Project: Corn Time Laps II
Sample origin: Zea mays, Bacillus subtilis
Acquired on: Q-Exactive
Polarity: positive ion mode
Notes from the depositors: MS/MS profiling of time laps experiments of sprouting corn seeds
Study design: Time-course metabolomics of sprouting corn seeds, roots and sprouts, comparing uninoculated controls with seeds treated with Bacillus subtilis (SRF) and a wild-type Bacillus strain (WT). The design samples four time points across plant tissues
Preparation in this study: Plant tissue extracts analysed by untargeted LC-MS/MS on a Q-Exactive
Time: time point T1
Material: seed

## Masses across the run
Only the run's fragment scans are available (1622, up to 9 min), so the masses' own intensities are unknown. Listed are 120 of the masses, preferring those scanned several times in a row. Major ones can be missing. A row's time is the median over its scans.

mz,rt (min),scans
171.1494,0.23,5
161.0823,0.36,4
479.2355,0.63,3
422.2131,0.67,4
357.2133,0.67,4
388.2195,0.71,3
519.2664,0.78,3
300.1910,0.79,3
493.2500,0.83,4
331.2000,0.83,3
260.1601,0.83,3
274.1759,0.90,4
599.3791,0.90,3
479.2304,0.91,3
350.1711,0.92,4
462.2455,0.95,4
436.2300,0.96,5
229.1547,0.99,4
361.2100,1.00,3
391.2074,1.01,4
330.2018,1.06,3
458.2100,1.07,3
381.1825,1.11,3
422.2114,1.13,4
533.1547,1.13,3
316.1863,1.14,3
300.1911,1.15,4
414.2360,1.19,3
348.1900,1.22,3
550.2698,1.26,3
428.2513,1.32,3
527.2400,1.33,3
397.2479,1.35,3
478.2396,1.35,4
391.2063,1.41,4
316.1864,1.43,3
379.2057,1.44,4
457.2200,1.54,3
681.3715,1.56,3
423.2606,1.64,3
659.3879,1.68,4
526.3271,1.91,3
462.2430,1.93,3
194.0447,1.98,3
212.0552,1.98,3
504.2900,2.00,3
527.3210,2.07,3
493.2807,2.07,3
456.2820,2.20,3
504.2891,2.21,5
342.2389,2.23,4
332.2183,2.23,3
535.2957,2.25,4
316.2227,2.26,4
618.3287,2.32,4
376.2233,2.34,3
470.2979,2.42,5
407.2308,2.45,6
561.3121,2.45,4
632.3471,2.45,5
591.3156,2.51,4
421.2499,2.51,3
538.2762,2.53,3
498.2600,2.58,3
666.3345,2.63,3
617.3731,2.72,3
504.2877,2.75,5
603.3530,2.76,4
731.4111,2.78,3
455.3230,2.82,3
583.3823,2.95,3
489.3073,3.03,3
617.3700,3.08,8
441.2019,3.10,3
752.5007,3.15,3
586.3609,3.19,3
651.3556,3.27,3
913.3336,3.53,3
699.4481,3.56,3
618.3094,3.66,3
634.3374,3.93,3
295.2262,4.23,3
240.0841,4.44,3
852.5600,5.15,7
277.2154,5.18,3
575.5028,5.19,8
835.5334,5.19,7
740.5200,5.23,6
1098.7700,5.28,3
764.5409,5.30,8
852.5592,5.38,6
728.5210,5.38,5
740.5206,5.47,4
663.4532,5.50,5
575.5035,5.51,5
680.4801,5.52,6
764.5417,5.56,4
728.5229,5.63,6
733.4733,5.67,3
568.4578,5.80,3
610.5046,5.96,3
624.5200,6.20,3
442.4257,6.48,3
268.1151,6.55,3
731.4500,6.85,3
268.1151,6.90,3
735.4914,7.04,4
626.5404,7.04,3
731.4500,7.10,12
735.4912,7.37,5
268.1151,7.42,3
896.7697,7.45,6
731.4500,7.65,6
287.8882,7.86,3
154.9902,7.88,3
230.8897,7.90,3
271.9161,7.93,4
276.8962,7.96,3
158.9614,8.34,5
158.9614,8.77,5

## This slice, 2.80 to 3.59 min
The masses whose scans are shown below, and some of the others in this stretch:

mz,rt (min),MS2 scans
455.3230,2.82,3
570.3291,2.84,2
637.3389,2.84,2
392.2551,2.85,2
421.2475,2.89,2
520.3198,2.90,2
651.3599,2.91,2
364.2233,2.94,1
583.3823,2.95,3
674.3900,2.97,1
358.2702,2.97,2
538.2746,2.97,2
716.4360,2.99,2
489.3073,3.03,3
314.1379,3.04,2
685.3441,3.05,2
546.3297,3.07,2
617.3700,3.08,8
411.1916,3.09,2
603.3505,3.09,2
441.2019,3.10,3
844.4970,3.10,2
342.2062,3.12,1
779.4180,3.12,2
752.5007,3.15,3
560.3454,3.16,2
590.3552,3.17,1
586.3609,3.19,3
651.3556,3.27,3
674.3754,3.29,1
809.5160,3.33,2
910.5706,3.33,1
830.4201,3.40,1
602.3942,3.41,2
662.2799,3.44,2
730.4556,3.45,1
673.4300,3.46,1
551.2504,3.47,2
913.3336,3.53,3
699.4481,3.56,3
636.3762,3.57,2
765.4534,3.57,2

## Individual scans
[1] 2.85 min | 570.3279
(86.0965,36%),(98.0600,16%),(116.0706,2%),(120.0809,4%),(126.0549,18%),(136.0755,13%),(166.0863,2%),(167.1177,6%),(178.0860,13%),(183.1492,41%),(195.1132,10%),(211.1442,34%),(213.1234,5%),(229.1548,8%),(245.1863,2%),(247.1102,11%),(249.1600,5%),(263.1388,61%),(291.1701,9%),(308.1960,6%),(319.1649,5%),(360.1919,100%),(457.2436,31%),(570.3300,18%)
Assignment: Assigned product ions: 360.1919 C19H26N3O4+, 263.1388 C14H19N2O3+, 183.1492 C10H19N2O+. Ion C30H44N5O6+, likely [M+H]+ of C30H43N5O6; structure open. Class: Polypeptides.

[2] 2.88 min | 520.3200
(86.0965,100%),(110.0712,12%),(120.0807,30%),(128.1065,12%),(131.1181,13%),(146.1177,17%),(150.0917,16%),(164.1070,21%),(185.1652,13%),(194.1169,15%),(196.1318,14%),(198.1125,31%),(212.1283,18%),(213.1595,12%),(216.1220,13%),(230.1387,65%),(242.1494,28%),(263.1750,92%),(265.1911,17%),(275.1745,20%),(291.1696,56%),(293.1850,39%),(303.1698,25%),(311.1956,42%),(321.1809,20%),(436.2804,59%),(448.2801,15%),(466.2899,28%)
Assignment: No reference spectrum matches. Formula candidates: C28H46N3O4S+, score 0.11. Neutral losses: 3 H2O to 466.2899. By mass alone: 150.0917 C9H12NO+, 120.0807 C8H10N+, 86.0965 C5H12N+. Often a marker: 120.0807 (phenylalanine immonium), 86.0965 (leucine or isoleucine immonium); isomers are possible.

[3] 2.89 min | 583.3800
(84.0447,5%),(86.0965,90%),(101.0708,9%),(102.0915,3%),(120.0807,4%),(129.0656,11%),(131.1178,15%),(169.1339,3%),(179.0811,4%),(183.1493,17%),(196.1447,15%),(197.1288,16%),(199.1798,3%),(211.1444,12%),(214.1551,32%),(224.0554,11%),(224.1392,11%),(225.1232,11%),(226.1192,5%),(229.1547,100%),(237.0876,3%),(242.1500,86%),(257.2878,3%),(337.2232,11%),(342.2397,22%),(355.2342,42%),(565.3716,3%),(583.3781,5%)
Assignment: Assigned ions: 229.1547 C11H21N2O3+, 86.0965 C5H12N+. Ion C28H51N6O7+, likely [M+H]+ of C28H50N6O7; structure open.

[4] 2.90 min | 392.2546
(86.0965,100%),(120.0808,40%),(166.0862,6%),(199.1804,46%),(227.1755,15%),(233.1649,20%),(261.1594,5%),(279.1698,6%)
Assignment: Fragments: 199.1804 C11H23N2O+, 86.0965 C5H12N+. Ion C21H34N3O4+, likely [M+H]+ of C21H33N3O4; structure open. Class: Polypeptides.
Candidates for C21H33N3O4 [M+H]+, with the chance of each:
- Leu-Leu-Phe, CC(C)CC(N)C(=O)NC(CC(C)C)C(=O)NC(Cc1ccccc1)C(=O)O 0.14
- Ile-Leu-Phe, CCC(C)C(N)C(=O)NC(CC(C)C)C(=O)NC(Cc1ccccc1)C(=O)O 0.05
- Ile-Ile-Phe, CCC(C)C(N)C(=O)NC(C(=O)NC(Cc1ccccc1)C(=O)O)C(C)CC 0.04
- Leu-Ile-Phe, CCC(C)C(NC(=O)C(N)CC(C)C)C(=O)NC(Cc1ccccc1)C(=O)O 0.03
- other 0.74

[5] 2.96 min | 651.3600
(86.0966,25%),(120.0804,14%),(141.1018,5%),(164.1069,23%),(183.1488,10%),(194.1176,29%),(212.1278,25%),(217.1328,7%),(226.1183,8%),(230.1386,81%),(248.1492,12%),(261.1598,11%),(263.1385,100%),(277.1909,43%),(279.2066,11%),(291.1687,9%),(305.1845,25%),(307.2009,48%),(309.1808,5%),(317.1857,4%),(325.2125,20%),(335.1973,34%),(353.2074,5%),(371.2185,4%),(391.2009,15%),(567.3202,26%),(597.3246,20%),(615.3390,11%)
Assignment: Ion C32H51N4O10+, likely [M+H]+ of C32H50N4O10; structure open. A better scan would help confirm this.

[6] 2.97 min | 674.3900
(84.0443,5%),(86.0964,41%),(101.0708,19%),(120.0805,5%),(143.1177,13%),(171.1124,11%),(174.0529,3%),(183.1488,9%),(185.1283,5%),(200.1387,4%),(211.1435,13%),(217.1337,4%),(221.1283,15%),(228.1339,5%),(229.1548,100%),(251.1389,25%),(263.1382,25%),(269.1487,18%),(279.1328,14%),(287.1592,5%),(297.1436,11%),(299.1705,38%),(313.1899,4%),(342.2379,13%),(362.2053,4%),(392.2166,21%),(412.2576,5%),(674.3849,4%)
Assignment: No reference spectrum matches. No confident formula. By mass alone: 120.0805 C8H10N+, 101.0708 C4H9N2O+, 86.0964 C5H12N+. Often a marker: 86.0964 (leucine or isoleucine immonium); isomers are possible.

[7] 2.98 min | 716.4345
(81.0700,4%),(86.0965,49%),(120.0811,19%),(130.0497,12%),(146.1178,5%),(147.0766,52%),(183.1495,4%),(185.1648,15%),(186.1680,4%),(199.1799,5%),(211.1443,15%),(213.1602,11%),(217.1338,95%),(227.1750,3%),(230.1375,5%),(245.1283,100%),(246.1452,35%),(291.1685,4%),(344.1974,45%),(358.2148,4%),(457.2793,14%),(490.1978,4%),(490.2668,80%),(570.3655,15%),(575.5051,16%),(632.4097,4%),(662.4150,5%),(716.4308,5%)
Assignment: Fragments: 245.1283 C14H17N2O2+, 217.1338 C13H17N2O+. Ion C36H58N7O8+, likely [M+H]+ of C36H57N7O8; structure open. Class: Polypeptides.

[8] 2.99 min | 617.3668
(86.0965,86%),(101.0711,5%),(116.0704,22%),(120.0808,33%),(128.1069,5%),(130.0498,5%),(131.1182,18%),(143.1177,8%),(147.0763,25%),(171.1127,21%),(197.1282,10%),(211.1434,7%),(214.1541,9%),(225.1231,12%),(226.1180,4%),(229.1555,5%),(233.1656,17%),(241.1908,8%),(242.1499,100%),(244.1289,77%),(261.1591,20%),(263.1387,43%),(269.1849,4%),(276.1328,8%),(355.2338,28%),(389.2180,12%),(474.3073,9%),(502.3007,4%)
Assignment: Ion C31H49N6O7+, likely [M+H]+ of C31H48N6O7; structure open. Class: Polypeptides. A better scan would help confirm this.

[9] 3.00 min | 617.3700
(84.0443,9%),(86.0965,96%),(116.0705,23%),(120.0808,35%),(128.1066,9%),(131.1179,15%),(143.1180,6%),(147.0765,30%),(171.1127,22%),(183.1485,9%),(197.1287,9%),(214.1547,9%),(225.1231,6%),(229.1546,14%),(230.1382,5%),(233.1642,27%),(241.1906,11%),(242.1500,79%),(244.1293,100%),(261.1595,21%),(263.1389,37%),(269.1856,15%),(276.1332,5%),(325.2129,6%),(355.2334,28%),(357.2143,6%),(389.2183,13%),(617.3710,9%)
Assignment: Ion C31H49N6O7+, likely [M+H]+ of C31H48N6O7; structure open. A better scan would help confirm this.

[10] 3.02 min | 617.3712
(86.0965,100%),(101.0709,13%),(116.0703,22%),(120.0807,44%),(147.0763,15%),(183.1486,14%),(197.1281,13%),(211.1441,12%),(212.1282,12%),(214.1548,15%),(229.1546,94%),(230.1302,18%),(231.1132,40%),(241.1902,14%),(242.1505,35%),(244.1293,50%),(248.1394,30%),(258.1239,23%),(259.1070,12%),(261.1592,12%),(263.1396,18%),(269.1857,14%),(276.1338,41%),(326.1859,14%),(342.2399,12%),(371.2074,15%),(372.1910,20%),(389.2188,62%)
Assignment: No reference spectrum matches. No confident formula. By mass alone: 147.0763 C5H11N2O3+, 120.0807 C8H10N+, 116.0703 C5H10NO2+, 101.0709 C4H9N2O+, 86.0965 C5H12N+. Often a marker: 120.0807 (phenylalanine immonium), 86.0965 (leucine or isoleucine immonium); isomers are possible.

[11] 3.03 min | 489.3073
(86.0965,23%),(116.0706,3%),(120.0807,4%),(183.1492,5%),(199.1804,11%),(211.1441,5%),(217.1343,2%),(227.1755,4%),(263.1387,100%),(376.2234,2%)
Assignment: Fragment formulas: 263.1387 C14H19N2O3+, 86.0965 C5H12N+. Ion formula probably C26H41N4O5+.

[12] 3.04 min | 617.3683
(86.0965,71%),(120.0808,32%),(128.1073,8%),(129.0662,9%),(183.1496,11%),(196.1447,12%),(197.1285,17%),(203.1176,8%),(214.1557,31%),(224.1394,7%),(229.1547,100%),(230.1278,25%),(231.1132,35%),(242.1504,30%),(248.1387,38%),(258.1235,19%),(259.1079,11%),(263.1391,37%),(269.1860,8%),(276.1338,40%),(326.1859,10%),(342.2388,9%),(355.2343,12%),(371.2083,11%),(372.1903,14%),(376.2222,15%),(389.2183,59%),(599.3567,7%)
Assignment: Ion C31H49N6O7+, likely [M+H]+ of C31H48N6O7; structure open. A better scan would help confirm this.

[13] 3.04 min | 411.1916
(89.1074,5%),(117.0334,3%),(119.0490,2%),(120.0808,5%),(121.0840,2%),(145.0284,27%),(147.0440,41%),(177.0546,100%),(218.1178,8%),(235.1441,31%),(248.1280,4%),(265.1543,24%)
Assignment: Fragment formulas: 235.1441 C13H19N2O2+, 177.0546 C10H9O3+, 147.0440 C9H7O2+. Likely COc1cc(C=CC(=O)NCCCCNC(=O)C=Cc2ccc(O)cc2)ccc1O (C23H26N2O5, [M+H]+). Class: Cinnamic acids and derivatives.
Candidates for C23H26N2O5 [M+H]+, with the chance of each:
- COc1cc(C=CC(=O)NCCCCNC(=O)C=Cc2ccc(O)cc2)ccc1O 0.73
- Coumaroyl feruloylputrescine, COc1cc(C=CC(=O)N(CCCCN)C(=O)C=Cc2ccc(O)cc2)ccc1O 0.04
- other 0.23

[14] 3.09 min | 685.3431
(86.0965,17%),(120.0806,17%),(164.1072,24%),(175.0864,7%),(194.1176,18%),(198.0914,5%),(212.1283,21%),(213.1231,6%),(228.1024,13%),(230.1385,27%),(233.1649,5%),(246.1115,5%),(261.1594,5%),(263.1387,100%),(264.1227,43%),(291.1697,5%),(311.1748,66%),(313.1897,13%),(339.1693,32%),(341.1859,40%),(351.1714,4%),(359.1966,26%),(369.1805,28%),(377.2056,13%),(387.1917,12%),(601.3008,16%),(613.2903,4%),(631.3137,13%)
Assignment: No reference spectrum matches. No confident formula. Neutral losses: 3 H2O to 631.3137. By mass alone: 120.0806 C8H10N+, 86.0965 C5H12N+. Often a marker: 120.0806 (phenylalanine immonium), 86.0965 (leucine or isoleucine immonium); isomers are possible.

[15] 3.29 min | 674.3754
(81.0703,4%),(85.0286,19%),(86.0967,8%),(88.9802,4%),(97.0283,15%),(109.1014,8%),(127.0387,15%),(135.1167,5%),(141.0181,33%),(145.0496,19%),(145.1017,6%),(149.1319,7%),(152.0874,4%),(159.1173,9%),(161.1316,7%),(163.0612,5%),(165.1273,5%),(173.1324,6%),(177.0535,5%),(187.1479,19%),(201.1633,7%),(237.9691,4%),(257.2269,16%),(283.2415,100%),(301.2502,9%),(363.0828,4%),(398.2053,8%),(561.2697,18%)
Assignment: Peaks explained: 283.2415 C21H31+, 145.0496 C6H9O4+, 141.0181 C6H5O4+, 85.0286 C4H5O2+. Ion C33H56NO13+, likely [M+NH4]+ of C33H52O13; structure open. Class: Steroids and steroid derivatives.

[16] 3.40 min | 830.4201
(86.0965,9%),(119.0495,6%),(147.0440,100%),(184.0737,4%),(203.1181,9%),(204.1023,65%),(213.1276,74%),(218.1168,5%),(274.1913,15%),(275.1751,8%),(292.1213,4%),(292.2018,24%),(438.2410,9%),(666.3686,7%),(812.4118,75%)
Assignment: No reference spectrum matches. No confident formula. Neutral losses: H2O to 812.4118. By mass alone: 86.0965 C5H12N+.

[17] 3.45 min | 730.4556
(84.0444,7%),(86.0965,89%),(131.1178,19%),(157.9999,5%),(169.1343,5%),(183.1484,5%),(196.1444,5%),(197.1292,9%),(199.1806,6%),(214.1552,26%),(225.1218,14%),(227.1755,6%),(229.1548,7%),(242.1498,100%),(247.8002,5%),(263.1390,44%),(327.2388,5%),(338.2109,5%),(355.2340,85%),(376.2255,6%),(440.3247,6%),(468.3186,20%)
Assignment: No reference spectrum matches. No confident formula. By mass alone: 169.1343 C9H17N2O+, 86.0965 C5H12N+, 84.0444 C4H6NO+. Often a marker: 86.0965 (leucine or isoleucine immonium); isomers are possible.

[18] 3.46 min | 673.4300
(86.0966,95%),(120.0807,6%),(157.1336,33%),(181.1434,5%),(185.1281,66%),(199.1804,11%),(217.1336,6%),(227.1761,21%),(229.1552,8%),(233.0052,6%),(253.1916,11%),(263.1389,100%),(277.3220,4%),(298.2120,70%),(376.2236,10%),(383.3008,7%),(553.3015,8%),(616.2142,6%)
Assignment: Peaks explained: 298.2120 C15H28N3O3+, 263.1389 C14H19N2O3+, 185.1281 C9H17N2O2+, 86.0966 C5H12N+. Ion formula probably C32H61N6O7S+.
Candidates for C32H60N6O7S [M+H]+, with the chance of each:
- CCC(C)C(NC(=O)C(C)N)C(=O)NC(C(=O)NC(C(=O)NC(C(=O)NC(CCSC)C(=O)O)C(C)CC)C(C)CC)C(C)CC (in silico) 0.10
- other 0.90

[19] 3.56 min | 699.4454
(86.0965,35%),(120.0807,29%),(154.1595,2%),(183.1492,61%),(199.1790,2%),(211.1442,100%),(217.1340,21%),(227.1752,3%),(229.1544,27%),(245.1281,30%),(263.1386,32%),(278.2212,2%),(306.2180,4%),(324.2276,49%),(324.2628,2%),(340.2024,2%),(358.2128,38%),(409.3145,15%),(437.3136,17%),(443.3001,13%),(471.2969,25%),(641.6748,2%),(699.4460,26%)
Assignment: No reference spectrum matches. No confident formula. By mass alone: 120.0807 C8H10N+, 86.0965 C5H12N+. Often a marker: 120.0807 (phenylalanine immonium), 86.0965 (leucine or isoleucine immonium); isomers are possible.

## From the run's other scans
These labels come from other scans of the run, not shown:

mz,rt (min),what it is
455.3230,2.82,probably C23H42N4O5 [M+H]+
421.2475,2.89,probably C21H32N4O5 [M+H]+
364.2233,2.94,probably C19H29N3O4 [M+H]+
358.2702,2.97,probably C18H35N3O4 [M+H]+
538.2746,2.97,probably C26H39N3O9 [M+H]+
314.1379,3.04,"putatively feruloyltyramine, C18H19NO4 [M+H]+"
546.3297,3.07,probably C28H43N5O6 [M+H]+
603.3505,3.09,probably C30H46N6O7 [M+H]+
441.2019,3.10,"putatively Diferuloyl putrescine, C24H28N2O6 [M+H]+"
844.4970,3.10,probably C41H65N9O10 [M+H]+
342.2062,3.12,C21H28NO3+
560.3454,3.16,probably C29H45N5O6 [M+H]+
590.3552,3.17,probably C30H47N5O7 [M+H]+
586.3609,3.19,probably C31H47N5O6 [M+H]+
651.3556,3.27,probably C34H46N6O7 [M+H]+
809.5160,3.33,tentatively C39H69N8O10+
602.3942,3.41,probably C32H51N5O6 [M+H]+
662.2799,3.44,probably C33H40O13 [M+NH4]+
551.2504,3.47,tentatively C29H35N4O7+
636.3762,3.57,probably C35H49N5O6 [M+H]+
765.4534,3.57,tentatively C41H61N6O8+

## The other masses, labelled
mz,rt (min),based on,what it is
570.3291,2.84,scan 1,probably C30H43N5O6 [M+H]+
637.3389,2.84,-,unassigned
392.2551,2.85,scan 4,probably C21H33N3O4 [M+H]+
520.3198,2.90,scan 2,unassigned
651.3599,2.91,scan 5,probably C32H50N4O10 [M+H]+
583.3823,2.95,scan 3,probably C28H50N6O7 [M+H]+
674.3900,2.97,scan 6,unassigned
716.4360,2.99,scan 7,probably C36H57N7O8 [M+H]+
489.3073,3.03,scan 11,tentatively C26H41N4O5+
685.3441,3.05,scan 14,unassigned
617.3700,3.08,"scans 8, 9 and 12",probably C31H48N6O7 [M+H]+
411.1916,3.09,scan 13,"likely COc1cc(C=CC(=O)NCCCCNC(=O)C=Cc2ccc(O)cc2)ccc1O, C23H26N2O5 [M+H]+"
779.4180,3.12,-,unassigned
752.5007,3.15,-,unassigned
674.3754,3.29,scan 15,probably C33H52O13 [M+NH4]+
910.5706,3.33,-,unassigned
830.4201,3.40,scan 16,unassigned
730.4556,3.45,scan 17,unassigned
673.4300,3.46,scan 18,tentatively C32H61N6O7S+
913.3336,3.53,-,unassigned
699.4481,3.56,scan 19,unassigned